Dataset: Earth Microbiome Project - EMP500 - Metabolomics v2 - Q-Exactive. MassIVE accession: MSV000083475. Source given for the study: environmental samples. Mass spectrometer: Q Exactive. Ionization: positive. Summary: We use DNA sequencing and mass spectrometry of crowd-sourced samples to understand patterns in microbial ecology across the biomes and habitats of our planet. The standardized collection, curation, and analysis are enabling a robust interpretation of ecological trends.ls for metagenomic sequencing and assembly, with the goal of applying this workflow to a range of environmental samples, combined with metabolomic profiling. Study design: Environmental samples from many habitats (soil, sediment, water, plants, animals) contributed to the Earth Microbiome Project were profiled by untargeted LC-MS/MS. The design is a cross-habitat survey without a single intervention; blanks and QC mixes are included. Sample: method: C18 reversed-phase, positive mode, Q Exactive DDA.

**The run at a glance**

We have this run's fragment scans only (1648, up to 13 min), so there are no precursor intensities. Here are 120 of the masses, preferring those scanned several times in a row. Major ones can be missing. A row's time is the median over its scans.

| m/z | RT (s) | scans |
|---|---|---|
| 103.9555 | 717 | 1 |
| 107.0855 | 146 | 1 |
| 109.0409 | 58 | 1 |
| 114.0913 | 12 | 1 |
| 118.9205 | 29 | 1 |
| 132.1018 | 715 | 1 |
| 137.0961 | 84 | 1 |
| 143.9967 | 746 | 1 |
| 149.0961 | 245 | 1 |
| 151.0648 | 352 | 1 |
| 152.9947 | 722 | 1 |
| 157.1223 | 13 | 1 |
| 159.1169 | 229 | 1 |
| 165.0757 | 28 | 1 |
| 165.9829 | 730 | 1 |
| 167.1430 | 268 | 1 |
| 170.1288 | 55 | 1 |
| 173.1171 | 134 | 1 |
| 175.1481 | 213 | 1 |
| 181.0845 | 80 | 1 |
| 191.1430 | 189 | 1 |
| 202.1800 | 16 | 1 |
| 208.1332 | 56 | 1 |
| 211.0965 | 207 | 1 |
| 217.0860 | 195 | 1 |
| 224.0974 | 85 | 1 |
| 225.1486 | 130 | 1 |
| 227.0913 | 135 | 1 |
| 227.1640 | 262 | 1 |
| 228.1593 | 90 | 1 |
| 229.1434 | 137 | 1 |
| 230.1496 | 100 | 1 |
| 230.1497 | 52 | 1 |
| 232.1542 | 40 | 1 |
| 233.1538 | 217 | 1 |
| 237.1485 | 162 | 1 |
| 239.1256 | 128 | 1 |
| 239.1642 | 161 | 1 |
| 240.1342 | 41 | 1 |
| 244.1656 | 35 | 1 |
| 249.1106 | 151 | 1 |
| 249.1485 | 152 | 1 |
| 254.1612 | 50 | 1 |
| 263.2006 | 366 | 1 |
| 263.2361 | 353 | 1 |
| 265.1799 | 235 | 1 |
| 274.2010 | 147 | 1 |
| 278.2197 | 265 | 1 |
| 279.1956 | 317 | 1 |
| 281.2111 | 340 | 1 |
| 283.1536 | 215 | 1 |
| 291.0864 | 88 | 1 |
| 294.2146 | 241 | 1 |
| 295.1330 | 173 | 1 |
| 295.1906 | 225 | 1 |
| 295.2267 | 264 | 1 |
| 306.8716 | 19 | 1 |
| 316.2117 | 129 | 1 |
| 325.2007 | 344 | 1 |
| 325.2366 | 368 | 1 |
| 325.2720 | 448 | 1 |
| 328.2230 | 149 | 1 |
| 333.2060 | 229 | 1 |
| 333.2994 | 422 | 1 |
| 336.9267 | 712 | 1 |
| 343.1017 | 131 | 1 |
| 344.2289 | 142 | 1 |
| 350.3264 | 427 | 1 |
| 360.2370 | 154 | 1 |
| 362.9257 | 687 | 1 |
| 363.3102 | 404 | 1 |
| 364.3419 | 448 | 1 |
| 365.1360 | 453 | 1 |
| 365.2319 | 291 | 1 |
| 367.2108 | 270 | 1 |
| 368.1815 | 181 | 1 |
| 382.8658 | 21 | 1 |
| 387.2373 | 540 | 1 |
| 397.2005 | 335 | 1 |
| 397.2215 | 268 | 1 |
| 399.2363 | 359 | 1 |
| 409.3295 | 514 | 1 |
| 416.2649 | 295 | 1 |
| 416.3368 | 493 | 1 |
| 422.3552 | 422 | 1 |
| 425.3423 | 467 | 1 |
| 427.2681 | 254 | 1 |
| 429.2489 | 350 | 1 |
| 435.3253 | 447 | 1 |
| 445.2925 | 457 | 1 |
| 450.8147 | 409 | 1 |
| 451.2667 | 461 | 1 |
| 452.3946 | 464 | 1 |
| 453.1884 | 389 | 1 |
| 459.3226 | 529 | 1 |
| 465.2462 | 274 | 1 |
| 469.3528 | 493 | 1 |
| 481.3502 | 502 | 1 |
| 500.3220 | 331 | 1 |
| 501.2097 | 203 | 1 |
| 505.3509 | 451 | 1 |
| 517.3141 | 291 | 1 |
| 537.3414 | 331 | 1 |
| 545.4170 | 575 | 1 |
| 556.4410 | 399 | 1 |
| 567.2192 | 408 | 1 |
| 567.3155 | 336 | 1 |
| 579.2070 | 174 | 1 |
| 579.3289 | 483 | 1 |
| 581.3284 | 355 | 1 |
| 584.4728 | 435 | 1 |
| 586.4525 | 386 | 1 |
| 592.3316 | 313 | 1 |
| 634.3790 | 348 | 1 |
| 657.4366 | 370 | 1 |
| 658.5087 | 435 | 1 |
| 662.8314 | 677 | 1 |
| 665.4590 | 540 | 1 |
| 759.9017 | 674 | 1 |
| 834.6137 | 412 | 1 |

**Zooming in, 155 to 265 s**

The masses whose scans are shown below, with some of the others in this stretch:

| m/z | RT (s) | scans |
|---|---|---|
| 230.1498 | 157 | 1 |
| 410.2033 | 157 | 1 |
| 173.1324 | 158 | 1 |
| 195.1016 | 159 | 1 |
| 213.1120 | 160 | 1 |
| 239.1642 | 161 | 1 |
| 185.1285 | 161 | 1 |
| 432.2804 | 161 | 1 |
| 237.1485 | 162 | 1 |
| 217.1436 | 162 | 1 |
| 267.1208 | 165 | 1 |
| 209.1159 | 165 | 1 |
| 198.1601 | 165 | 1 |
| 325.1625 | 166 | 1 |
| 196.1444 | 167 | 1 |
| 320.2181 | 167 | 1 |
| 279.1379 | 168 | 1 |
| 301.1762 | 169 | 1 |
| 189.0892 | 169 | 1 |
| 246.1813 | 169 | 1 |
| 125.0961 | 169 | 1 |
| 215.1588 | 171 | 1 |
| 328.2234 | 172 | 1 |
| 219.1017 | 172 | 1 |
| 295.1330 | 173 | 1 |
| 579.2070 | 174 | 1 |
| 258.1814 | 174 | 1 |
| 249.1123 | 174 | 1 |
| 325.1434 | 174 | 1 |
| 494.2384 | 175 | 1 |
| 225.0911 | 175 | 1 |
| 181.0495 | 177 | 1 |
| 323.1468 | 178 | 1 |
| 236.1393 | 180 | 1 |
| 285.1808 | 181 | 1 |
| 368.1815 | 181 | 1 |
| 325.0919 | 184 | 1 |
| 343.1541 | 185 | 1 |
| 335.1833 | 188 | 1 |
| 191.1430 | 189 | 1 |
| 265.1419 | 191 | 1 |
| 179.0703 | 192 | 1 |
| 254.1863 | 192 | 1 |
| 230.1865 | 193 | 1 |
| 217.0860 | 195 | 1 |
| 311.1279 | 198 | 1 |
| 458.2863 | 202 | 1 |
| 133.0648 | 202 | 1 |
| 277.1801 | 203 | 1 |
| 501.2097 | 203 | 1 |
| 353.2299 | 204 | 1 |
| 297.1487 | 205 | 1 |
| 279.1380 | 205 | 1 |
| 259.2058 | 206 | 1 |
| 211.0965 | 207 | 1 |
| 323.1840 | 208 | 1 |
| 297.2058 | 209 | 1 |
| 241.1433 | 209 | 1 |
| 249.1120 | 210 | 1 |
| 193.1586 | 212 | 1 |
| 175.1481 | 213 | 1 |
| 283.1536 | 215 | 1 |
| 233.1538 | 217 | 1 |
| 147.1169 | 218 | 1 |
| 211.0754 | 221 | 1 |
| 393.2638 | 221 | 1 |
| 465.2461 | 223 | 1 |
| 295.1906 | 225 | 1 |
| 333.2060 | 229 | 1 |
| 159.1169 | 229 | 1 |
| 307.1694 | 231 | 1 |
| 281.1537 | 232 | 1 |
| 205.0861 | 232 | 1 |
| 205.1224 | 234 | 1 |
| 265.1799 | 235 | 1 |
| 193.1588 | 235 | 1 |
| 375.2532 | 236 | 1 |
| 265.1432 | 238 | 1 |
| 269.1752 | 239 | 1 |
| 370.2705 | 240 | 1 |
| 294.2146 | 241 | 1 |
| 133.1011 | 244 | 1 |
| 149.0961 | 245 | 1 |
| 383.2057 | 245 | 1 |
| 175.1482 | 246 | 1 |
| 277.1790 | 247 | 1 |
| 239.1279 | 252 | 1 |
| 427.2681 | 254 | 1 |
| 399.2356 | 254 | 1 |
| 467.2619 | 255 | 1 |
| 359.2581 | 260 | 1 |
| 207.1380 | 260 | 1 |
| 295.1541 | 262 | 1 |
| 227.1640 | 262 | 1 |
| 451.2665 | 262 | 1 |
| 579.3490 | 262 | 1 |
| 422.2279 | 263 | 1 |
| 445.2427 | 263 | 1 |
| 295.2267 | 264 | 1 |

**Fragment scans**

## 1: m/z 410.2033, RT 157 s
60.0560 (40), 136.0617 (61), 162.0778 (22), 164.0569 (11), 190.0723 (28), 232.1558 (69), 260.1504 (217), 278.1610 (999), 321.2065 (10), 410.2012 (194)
Ion formula probably C18H28N5O6+.
Assigned peaks: 410.2012: precursor; 278.1610: C13H20N5O2+; 260.1504: C13H18N5O+; 232.1558: C12H18N5+; 136.0617: C5H6N5+

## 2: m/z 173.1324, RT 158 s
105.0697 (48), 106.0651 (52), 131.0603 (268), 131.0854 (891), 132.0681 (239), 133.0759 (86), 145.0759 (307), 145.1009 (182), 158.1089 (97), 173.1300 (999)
Ion formula probably C13H17+.
Candidates, with the chance of each: 1,1,6-Trimethyl-1,2-dihydronaphthalene, Cc1ccc2c(c1)C=CCC2(C)C as [M+H]+ (27%); 4-(4-propan-2-ylphenyl)but-3-en-2-ol, CC(O)C=Cc1ccc(C(C)C)cc1 as [M+H-H2O]+ (14%); 2-(5,6,7,8-tetrahydronaphthalen-2-yl)propan-2-ol, CC(C)(O)c1ccc2c(c1)CCCC2 as [M+H-H2O]+ (4%); other (55%)
Assigned peaks: 158.1089: C12H14+•; 145.1009: C11H13+ loss of C2H4; 131.0854: C10H11+ loss of C3H6; 105.0697: C8H9+ loss of C5H8

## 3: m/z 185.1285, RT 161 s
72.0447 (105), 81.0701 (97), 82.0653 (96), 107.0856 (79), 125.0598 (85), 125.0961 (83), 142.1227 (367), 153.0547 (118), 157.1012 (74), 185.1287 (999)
Likely formula C9H16N2O2 ([M+H]+, ion C9H17N2O2+).
Assigned peaks: 185.1287: precursor; 142.1227: C8H16NO+ loss of HNCO; 125.0961: C8H13O+ loss of CH4N2O; 125.0598: C7H9O2+ loss of C2H8N2; 107.0856: C8H11+ loss of CH6N2O2; 82.0653: C5H8N+; 81.0701: C6H9+; 72.0447: C3H6NO+

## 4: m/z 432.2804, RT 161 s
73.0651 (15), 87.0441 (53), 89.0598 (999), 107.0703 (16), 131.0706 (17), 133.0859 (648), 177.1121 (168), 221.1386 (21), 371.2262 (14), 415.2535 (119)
[M+NH4]+ of C18H38O10, probably Nonaethylene glycol, OCCOCCOCCOCCOCCOCCOCCOCCOCCO. Likely class: Organooxygen compounds.
Candidates for C18H38O10 [M+NH4]+, with the chance of each: Nonaethylene glycol, OCCOCCOCCOCCOCCOCCOCCOCCOCCO (88%); other (12%)
Assigned peaks: 415.2535: C18H39O10+ loss of NH3; 177.1121: C8H17O4+ (*CCOCCOCCOCCO); 133.0859: C6H13O3+ (*CCOCCOCCO); 89.0598: C4H9O2+ (*CCOCCO); 87.0441: C4H7O2+

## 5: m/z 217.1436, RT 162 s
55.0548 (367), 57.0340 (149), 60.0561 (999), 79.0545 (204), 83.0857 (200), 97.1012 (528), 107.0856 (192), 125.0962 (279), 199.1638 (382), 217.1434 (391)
Tentatively the lipid MG 8:0;O (C11H22O5, [M+H-H2O]+).
Assigned peaks: 217.1434: precursor; 125.0962: C8H13O+ loss of C3H8O3; 107.0856: C8H11+; 97.1012: C7H13+; 83.0857: C6H11+; 79.0545: C6H7+; 57.0340: C3H5O+; 55.0548: C4H7+

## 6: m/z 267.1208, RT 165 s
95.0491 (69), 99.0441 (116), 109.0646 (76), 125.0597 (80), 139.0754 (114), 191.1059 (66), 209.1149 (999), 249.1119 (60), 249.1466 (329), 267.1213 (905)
Likely formula C12H20O5 ([M+Na]+, ion C12H20NaO5+).
Assigned peaks: 267.1213: precursor; 209.1149: C10H18NaO3+ loss of C2H2O2; 191.1059: C12H15O2+; 139.0754: C8H11O2+; 125.0597: C7H9O2+; 109.0646: C7H9O+; 99.0441: C5H7O2+; 95.0491: C6H7O+

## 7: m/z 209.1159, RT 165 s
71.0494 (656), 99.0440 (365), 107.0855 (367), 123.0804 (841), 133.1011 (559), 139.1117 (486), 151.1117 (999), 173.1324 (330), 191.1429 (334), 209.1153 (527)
Low-mass fragments fit 151.1117 C10H15O+, 139.1117 C9H15O+, 133.1011 C10H13+, 123.0804 C8H11O+, 107.0855 C8H11+, 99.0440 C5H7O2+, 71.0494 C4H7O+. No confident formula. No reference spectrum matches.

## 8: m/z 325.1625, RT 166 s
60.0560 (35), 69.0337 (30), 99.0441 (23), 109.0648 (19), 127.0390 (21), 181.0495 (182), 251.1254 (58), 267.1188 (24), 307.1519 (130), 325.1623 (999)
Likely formula C15H26O6 ([M+Na]+, ion C15H26NaO6+).
Assigned peaks: 325.1623: precursor; 307.1519: C15H24NaO5+ loss of H2O; 251.1254: C12H20NaO4+ loss of C3H6O2; 127.0390: C6H7O3+; 109.0648: C7H9O+; 99.0441: C5H7O2+; 69.0337: C4H5O+

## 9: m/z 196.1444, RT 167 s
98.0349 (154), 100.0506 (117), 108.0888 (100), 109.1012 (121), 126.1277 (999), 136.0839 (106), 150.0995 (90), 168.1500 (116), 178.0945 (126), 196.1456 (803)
Likely formula C10H17N3O ([M+H]+, ion C10H18N3O+).
Assigned peaks: 196.1456: precursor; 168.1500: C9H18N3+ loss of CO; 126.1277: C8H16N+ loss of C2H2N2O; 109.1012: C8H13+ loss of C2H5N3O; 100.0506: C3H6N3O+ loss of C7H12; 98.0349: C3H4N3O+ loss of C7H14

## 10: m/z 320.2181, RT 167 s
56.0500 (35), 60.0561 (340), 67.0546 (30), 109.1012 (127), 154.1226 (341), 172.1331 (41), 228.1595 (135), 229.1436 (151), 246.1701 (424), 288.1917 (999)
Ion formula probably C14H30N3O5+.
Assigned peaks: 288.1917: C13H26N3O4+ loss of CH4O; 246.1701: C12H24NO4+ loss of C2H6N2O; 229.1436: C12H21O4+ loss of C2H9N3O; 228.1595: C12H22NO3+ loss of C2H8N2O2; 172.1331: C9H18NO2+; 154.1226: C9H16NO+; 109.1012: C8H13+

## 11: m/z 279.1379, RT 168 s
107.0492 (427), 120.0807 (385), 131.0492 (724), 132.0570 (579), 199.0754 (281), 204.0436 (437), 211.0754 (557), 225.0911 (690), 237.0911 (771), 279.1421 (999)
Neutral losses: C3H6 to 237.0911, C5H8 to 211.0754. Low-mass fragments fit 120.0807 C8H10N+, 107.0492 C7H7O+. Possible markers: 120.0807 (phenylalanine immonium). No confident formula. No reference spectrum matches.

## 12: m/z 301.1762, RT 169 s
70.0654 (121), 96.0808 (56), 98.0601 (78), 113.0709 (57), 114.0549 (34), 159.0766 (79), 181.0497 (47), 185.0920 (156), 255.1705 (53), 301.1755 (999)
Ion formula probably C14H25N2O5+. This spectrum alone may not be enough to confirm it.
Assigned peaks: 301.1755: precursor; 255.1705: C13H23N2O3+ loss of CH2O2; 185.0920: C8H13N2O3+; 159.0766: C6H11N2O3+; 114.0549: C5H8NO2+; 113.0709: C5H9N2O+; 98.0601: C5H8NO+; 96.0808: C6H10N+; 70.0654: C4H8N+

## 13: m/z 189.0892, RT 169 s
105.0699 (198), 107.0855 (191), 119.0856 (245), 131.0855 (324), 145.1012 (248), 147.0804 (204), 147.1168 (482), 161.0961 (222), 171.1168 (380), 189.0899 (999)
Low-mass fragments fit 145.1012 C11H13+, 131.0855 C10H11+, 119.0856 C9H11+, 107.0855 C8H11+, 105.0699 C8H9+. No confident formula. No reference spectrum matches.

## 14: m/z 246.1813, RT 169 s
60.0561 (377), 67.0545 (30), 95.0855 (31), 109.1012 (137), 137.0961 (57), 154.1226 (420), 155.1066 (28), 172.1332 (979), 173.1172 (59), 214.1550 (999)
Likely formula C11H23N3O3 ([M+H]+, ion C11H24N3O3+).
Assigned peaks: 214.1550: C10H20N3O2+ loss of CH4O; 173.1172: C9H17O3+ loss of C2H7N3; 172.1332: C9H18NO2+ loss of C2H6N2O; 154.1226: C9H16NO+ loss of C2H8N2O2; 137.0961: C9H13O+; 109.1012: C8H13+

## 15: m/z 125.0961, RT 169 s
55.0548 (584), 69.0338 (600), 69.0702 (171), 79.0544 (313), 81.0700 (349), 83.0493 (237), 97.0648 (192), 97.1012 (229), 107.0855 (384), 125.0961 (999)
Likely formula C8H12O ([M+H]+, ion C8H13O+).
Candidates for C8H12O [M+H]+, with the chance of each: 3,6-dimethylcyclohex-3-en-1-one, CC1=CCC(C)C(=O)C1 (5%); 4,5-dimethylcyclohex-3-en-1-one, CC1=CCC(=O)CC1C (4%); 3,5-Dimethyl-2-cyclohexen-1-one, CC1=CC(=O)CC(C)C1 (3%); other (88%)
Assigned peaks: 125.0961: precursor; 107.0855: C8H11+ loss of H2O; 97.1012: C7H13+ loss of CO; 97.0648: C6H9O+ loss of C2H4; 83.0493: C5H7O+ loss of C3H6; 81.0700: C6H9+ loss of C2H4O; 79.0544: C6H7+ loss of C2H6O; 69.0702: C5H9+ loss of C3H4O; 69.0338: C4H5O+ loss of C4H8; 55.0548: C4H7+ loss of C4H6O

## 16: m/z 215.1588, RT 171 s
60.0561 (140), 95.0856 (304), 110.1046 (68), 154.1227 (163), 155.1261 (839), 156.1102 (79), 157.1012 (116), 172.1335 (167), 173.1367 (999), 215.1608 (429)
Ion formula probably C10H20N3O2+. The selected precursor is its M+1 isotope peak.

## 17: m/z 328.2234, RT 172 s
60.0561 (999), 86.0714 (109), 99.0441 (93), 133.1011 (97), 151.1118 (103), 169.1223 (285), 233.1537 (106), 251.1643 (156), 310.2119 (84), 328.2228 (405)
Ion formula probably C16H30N3O4+.
Assigned peaks: 328.2228: precursor; 310.2119: C16H28N3O3+ loss of H2O; 251.1643: C15H23O3+ loss of CH7N3O; 233.1537: C15H21O2+; 169.1223: C10H17O2+; 151.1118: C10H15O+; 133.1011: C10H13+; 99.0441: C5H7O2+; 86.0714: C3H8N3+

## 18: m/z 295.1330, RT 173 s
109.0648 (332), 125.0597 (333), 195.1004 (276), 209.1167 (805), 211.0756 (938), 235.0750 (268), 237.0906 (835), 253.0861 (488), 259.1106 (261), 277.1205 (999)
Likely formula C19H18O3 ([M+H]+, ion C19H19O3+).
Candidates for C19H18O3 [M+H]+, with the chance of each: O=C1C=CCCc2ccc(O)c(c2)-c2cc(ccc2O)CC1 (31%); O=C1C=CCCCc2ccc(O)c(c2)-c2cc(ccc2O)C1 (9%); other (60%)
Assigned peaks: 259.1106: C19H15O+ loss of 2 H2O; 253.0861: C16H13O3+ loss of C3H6; 237.0906: C16H13O2+ loss of C3H6O; 235.0750: C16H11O2+ loss of C3H8O; 211.0756: C14H11O2+ loss of C5H8O; 125.0597: C7H9O2+; 109.0648: C7H9O+

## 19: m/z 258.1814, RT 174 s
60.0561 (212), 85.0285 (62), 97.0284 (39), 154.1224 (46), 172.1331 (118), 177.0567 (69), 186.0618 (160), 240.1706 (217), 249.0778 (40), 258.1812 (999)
Ion formula probably C12H24N3O3+.
Assigned peaks: 258.1812: precursor; 240.1706: C12H22N3O2+ loss of H2O; 172.1331: C9H18NO2+ loss of C3H6N2O; 154.1224: C9H16NO+; 97.0284: C5H5O2+; 85.0285: C4H5O2+

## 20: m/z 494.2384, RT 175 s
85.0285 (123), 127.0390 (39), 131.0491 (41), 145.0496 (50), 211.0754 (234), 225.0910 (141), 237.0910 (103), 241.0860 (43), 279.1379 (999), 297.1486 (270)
Likely formula C25H32O9 ([M+NH4]+, ion C25H36NO9+). Much of the strong signal is not assigned to this ion.

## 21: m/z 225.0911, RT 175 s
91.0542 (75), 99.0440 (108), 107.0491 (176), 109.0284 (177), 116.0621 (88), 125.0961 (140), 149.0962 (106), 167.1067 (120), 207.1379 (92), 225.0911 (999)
Likely formula C15H12O2 ([M+H]+, ion C15H13O2+).
Assigned peaks: 225.0911: precursor; 116.0621: C9H8+•; 109.0284: C6H5O2+; 107.0491: C7H7O+; 99.0440: C5H7O2+; 91.0542: C7H7+

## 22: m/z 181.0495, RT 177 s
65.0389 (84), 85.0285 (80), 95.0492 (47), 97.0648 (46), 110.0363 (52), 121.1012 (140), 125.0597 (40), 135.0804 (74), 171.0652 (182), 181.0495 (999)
Ion formula C9H9O4+; adduct and structure open. May be an in-source fragment.
Assigned peaks: 181.0495: precursor; 125.0597: C7H9O2+ loss of C2O2; 110.0363: C6H6O2+•; 97.0648: C6H9O+ loss of C3O3; 95.0492: C6H7O+ loss of C3H2O3; 85.0285: C4H5O2+ loss of C5H4O2; 65.0389: C5H5+

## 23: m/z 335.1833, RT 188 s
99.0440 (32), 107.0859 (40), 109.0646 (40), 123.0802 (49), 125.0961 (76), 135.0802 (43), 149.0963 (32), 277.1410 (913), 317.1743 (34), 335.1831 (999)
Likely formula C17H28O5 ([M+Na]+, ion C17H28NaO5+).
Assigned peaks: 335.1831: precursor; 277.1410: C14H22NaO4+ loss of C3H6O; 135.0802: C9H11O+; 125.0961: C8H13O+; 123.0802: C8H11O+; 109.0646: C7H9O+; 107.0859: C8H11+

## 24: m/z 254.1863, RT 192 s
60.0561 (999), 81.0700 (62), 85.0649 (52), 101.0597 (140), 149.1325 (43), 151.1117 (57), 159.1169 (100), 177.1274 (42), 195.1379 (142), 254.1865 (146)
Likely formula C13H23N3O2 ([M+H]+, ion C13H24N3O2+). A better scan would help confirm this.
Assigned peaks: 254.1865: precursor; 195.1379: C12H19O2+ loss of CH5N3; 177.1274: C12H17O+ loss of CH7N3O; 159.1169: C12H15+; 151.1117: C10H15O+; 149.1325: C11H17+; 101.0597: C5H9O2+; 85.0649: C5H9O+; 81.0700: C6H9+

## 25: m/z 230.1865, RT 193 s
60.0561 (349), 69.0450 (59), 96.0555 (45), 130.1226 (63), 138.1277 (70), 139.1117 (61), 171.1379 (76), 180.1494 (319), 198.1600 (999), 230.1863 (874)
Likely formula C11H23N3O2 ([M+H]+, ion C11H24N3O2+).
Assigned peaks: 230.1863: precursor; 198.1600: C10H20N3O+ loss of CH4O; 180.1494: C10H18N3+; 171.1379: C10H19O2+ loss of CH5N3; 139.1117: C9H15O+ loss of C2H9N3O; 138.1277: C9H16N+ loss of C2H8N2O2; 130.1226: C7H16NO+; 96.0555: C4H6N3+; 69.0450: C3H5N2+

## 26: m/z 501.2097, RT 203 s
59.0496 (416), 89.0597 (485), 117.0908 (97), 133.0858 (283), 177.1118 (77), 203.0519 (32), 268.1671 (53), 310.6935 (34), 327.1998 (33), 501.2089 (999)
Ion formula probably C25H34NaO9+.
Assigned peaks: 501.2089: precursor; 268.1671: C15H24O4+•; 203.0519: C6H12NaO6+; 177.1118: C8H17O4+; 133.0858: C6H13O3+; 117.0908: C6H13O2+; 89.0597: C4H9O2+; 59.0496: C3H7O+

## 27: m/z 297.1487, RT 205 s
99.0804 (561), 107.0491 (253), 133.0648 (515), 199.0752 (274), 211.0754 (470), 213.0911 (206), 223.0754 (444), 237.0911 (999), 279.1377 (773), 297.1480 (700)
Reads as calcium adduct ion (CaC16H26ONa+).

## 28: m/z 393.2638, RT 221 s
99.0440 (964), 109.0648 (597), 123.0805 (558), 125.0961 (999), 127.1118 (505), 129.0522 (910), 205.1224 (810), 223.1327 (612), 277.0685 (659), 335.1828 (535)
Low-mass fragments fit 127.1118 C8H15O+, 125.0961 C8H13O+, 123.0805 C8H11O+, 109.0648 C7H9O+, 99.0440 C5H7O2+. No confident formula. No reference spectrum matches.

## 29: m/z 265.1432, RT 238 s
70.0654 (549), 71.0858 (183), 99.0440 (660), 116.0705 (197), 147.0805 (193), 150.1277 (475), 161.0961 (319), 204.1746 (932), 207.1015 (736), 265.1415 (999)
Low-mass fragments fit 116.0705 C5H10NO2+, 99.0440 C5H7O2+, 71.0858 C5H11+, 70.0654 C4H8N+. Possible markers: 70.0654 (proline immonium). No confident formula. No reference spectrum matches.

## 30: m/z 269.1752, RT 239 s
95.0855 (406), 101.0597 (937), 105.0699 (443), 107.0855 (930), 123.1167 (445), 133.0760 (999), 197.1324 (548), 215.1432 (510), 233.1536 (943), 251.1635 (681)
Ion formula C15H25O4+; adduct and structure open.
Assigned peaks: 251.1635: C15H23O3+ loss of H2O; 233.1536: C15H21O2+ loss of 2 H2O; 215.1432: C15H19O+ loss of 3 H2O; 197.1324: C15H17+; 123.1167: C9H15+; 107.0855: C8H11+; 105.0699: C8H9+; 101.0597: C5H9O2+; 95.0855: C7H11+

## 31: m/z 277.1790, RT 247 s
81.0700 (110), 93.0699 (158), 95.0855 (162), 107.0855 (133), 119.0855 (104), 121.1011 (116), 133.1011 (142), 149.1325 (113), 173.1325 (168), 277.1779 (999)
Ranked ion formulas (unconfirmed): C17H25O3+, score 0.86. Under C17H25O3+: assigned ions: 173.1325 C13H17+, 149.1325 C11H17+, 133.1011 C10H13+, 119.0855 C9H11+, 107.0855 C8H11+, 95.0855 C7H11+, 93.0699 C7H9+, 81.0700 C6H9+. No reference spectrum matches.

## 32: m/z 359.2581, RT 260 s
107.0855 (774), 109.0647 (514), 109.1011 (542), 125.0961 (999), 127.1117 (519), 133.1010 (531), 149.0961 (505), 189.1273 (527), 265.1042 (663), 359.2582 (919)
Ion formula probably C23H35O3+.
Assigned peaks: 359.2582: precursor; 189.1273: C13H17O+; 149.0961: C10H13O+; 133.1010: C10H13+; 127.1117: C8H15O+; 125.0961: C8H13O+; 109.1011: C8H13+; 109.0647: C7H9O+; 107.0855: C8H11+

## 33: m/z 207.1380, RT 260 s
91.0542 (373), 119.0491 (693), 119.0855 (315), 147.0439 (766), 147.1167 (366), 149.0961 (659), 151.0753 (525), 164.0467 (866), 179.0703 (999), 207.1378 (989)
Ion formula C13H19O2+; adduct and structure open.
Assigned peaks: 207.1378: precursor; 151.0753: C9H11O2+ loss of C4H8; 149.0961: C10H13O+ loss of C3H6O; 147.1167: C11H15+ loss of C2H4O2; 119.0855: C9H11+ loss of C4H8O2; 119.0491: C8H7O+ loss of C5H12O; 91.0542: C7H7+

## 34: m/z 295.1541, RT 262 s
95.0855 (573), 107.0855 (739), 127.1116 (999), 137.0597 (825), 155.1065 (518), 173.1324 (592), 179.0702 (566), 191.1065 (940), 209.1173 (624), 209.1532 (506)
Likely formula C16H22O5 ([M+H]+, ion C16H23O5+). A better scan would help confirm this.
Candidates for C16H22O5 [M+H]+, with the chance of each: 2-[2-(2-prop-2-enoxyethoxy)ethoxy]ethyl benzoate, C=CCOCCOCCOCCOC(=O)c1ccccc1 (10%); other (90%)
Assigned peaks: 209.1532: C13H21O2+ loss of C3H2O3; 209.1173: C12H17O3+ loss of C4H6O2; 191.1065: C12H15O2+; 179.0702: C10H11O3+; 173.1324: C13H17+; 155.1065: C9H15O2+; 137.0597: C8H9O2+; 127.1116: C8H15O+; 107.0855: C8H11+; 95.0855: C7H11+

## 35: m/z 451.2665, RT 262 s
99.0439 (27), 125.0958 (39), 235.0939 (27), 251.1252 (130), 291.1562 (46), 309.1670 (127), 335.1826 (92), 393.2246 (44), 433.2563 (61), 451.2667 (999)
Likely formula C23H40O7 ([M+Na]+, ion C23H40NaO7+). A better scan would help confirm this.
Assigned peaks: 451.2667: precursor; 433.2563: C23H38NaO6+ loss of H2O; 393.2246: C20H34NaO6+ loss of C3H6O; 335.1826: C17H28NaO5+; 309.1670: C15H26NaO5+; 291.1562: C15H24NaO4+; 251.1252: C12H20NaO4+; 235.0939: C11H16NaO4+; 125.0958: C8H13O+; 99.0439: C5H7O2+

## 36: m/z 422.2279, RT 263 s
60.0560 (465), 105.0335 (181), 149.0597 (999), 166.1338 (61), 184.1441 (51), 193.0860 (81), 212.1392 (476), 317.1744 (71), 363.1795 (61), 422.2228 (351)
Low-mass fragments fit 166.1338 C9H16N3+. Ranked ion formulas (unconfirmed): C21H32N3O6+, score 0.29. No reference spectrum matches.

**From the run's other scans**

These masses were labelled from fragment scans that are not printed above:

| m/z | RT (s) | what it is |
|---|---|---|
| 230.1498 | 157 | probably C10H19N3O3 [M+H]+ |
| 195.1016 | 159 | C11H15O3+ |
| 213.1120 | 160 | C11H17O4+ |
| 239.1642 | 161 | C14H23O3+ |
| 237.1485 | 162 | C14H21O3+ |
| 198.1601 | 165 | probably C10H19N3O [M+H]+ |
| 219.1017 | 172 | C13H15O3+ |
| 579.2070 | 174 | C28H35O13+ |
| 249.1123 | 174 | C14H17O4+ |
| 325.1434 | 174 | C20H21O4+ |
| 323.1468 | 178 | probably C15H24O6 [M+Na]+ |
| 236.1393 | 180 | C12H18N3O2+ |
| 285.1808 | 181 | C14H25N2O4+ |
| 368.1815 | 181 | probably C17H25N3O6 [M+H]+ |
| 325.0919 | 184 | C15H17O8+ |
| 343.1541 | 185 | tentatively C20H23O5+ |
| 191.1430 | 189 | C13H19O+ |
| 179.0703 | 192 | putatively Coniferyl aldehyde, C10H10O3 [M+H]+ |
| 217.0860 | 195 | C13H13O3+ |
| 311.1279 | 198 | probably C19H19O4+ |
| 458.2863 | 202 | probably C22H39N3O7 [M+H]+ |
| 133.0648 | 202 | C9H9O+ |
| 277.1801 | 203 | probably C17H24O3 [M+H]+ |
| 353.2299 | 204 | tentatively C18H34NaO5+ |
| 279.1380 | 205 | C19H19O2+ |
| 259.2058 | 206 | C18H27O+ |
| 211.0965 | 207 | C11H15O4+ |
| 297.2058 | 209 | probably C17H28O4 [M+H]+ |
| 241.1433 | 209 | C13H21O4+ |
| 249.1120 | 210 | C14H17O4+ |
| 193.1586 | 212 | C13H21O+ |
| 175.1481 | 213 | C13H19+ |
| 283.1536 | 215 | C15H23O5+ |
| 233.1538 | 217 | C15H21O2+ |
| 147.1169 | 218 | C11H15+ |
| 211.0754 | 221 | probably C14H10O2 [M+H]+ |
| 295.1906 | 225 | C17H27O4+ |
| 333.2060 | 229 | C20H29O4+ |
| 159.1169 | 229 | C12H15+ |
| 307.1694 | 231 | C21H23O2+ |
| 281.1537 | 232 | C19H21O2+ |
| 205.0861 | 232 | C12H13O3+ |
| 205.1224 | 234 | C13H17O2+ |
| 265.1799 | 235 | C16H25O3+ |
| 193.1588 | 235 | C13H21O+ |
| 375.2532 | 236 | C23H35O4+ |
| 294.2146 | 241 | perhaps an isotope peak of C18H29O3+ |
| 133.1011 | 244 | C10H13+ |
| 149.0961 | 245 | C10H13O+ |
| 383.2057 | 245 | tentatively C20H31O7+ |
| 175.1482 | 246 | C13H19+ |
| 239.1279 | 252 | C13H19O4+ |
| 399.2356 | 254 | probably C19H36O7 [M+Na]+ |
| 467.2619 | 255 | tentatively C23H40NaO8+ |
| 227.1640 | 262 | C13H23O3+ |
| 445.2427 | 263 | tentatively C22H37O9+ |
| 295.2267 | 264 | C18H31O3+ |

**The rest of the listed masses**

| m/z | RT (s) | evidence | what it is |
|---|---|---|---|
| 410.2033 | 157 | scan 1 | tentatively C18H28N5O6+ |
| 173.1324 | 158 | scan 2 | tentatively C13H17+ |
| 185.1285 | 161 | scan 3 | probably C9H16N2O2 [M+H]+ |
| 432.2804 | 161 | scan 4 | likely Nonaethylene glycol, C18H38O10 [M+NH4]+, usually a lab contaminant |
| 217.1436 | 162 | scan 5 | tentatively MG 8:0;O, C11H22O5 [M+H-H2O]+ |
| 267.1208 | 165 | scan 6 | probably C12H20O5 [M+Na]+ |
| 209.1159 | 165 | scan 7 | unassigned |
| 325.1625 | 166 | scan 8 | probably C15H26O6 [M+Na]+ |
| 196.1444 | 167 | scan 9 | probably C10H17N3O [M+H]+ |
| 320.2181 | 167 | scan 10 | tentatively C14H30N3O5+ |
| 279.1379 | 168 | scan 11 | unassigned |
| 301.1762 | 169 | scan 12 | tentatively C14H25N2O5+ |
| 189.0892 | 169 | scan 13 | unassigned |
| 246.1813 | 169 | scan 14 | probably C11H23N3O3 [M+H]+ |
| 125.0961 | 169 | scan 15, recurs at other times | probably C8H12O [M+H]+ (perhaps background, or a peak's tail) |
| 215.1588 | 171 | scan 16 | perhaps an isotope peak of C10H20N3O2+ |
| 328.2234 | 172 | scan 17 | tentatively C16H30N3O4+ |
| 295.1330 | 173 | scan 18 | probably C19H18O3 [M+H]+ |
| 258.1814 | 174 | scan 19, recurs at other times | tentatively C12H24N3O3+ (perhaps background, or a peak's tail) |
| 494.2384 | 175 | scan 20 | probably C25H32O9 [M+NH4]+ (the spectrum may be mixed) |
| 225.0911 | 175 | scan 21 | probably C15H12O2 [M+H]+ |
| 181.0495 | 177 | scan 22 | C9H9O4+ |
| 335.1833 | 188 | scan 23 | probably C17H28O5 [M+Na]+ |
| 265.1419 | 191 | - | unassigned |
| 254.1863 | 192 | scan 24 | probably C13H23N3O2 [M+H]+ |
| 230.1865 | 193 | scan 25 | probably C11H23N3O2 [M+H]+ |
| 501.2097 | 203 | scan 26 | tentatively C25H34NaO9+ |
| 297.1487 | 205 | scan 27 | probably a calcium adduct ion |
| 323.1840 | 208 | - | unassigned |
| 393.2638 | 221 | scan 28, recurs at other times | unassigned (perhaps background, or a peak's tail) |
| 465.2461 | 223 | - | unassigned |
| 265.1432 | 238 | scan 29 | unassigned |
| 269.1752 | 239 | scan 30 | C15H25O4+ |
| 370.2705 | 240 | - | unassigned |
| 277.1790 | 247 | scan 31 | unassigned |
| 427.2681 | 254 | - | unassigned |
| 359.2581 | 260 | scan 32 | tentatively C23H35O3+ |
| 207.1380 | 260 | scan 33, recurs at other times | C13H19O2+ (perhaps background, or a peak's tail) |
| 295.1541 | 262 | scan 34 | probably C16H22O5 [M+H]+ |
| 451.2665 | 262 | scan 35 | probably C23H40O7 [M+Na]+ |
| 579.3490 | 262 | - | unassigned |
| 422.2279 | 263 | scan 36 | unassigned |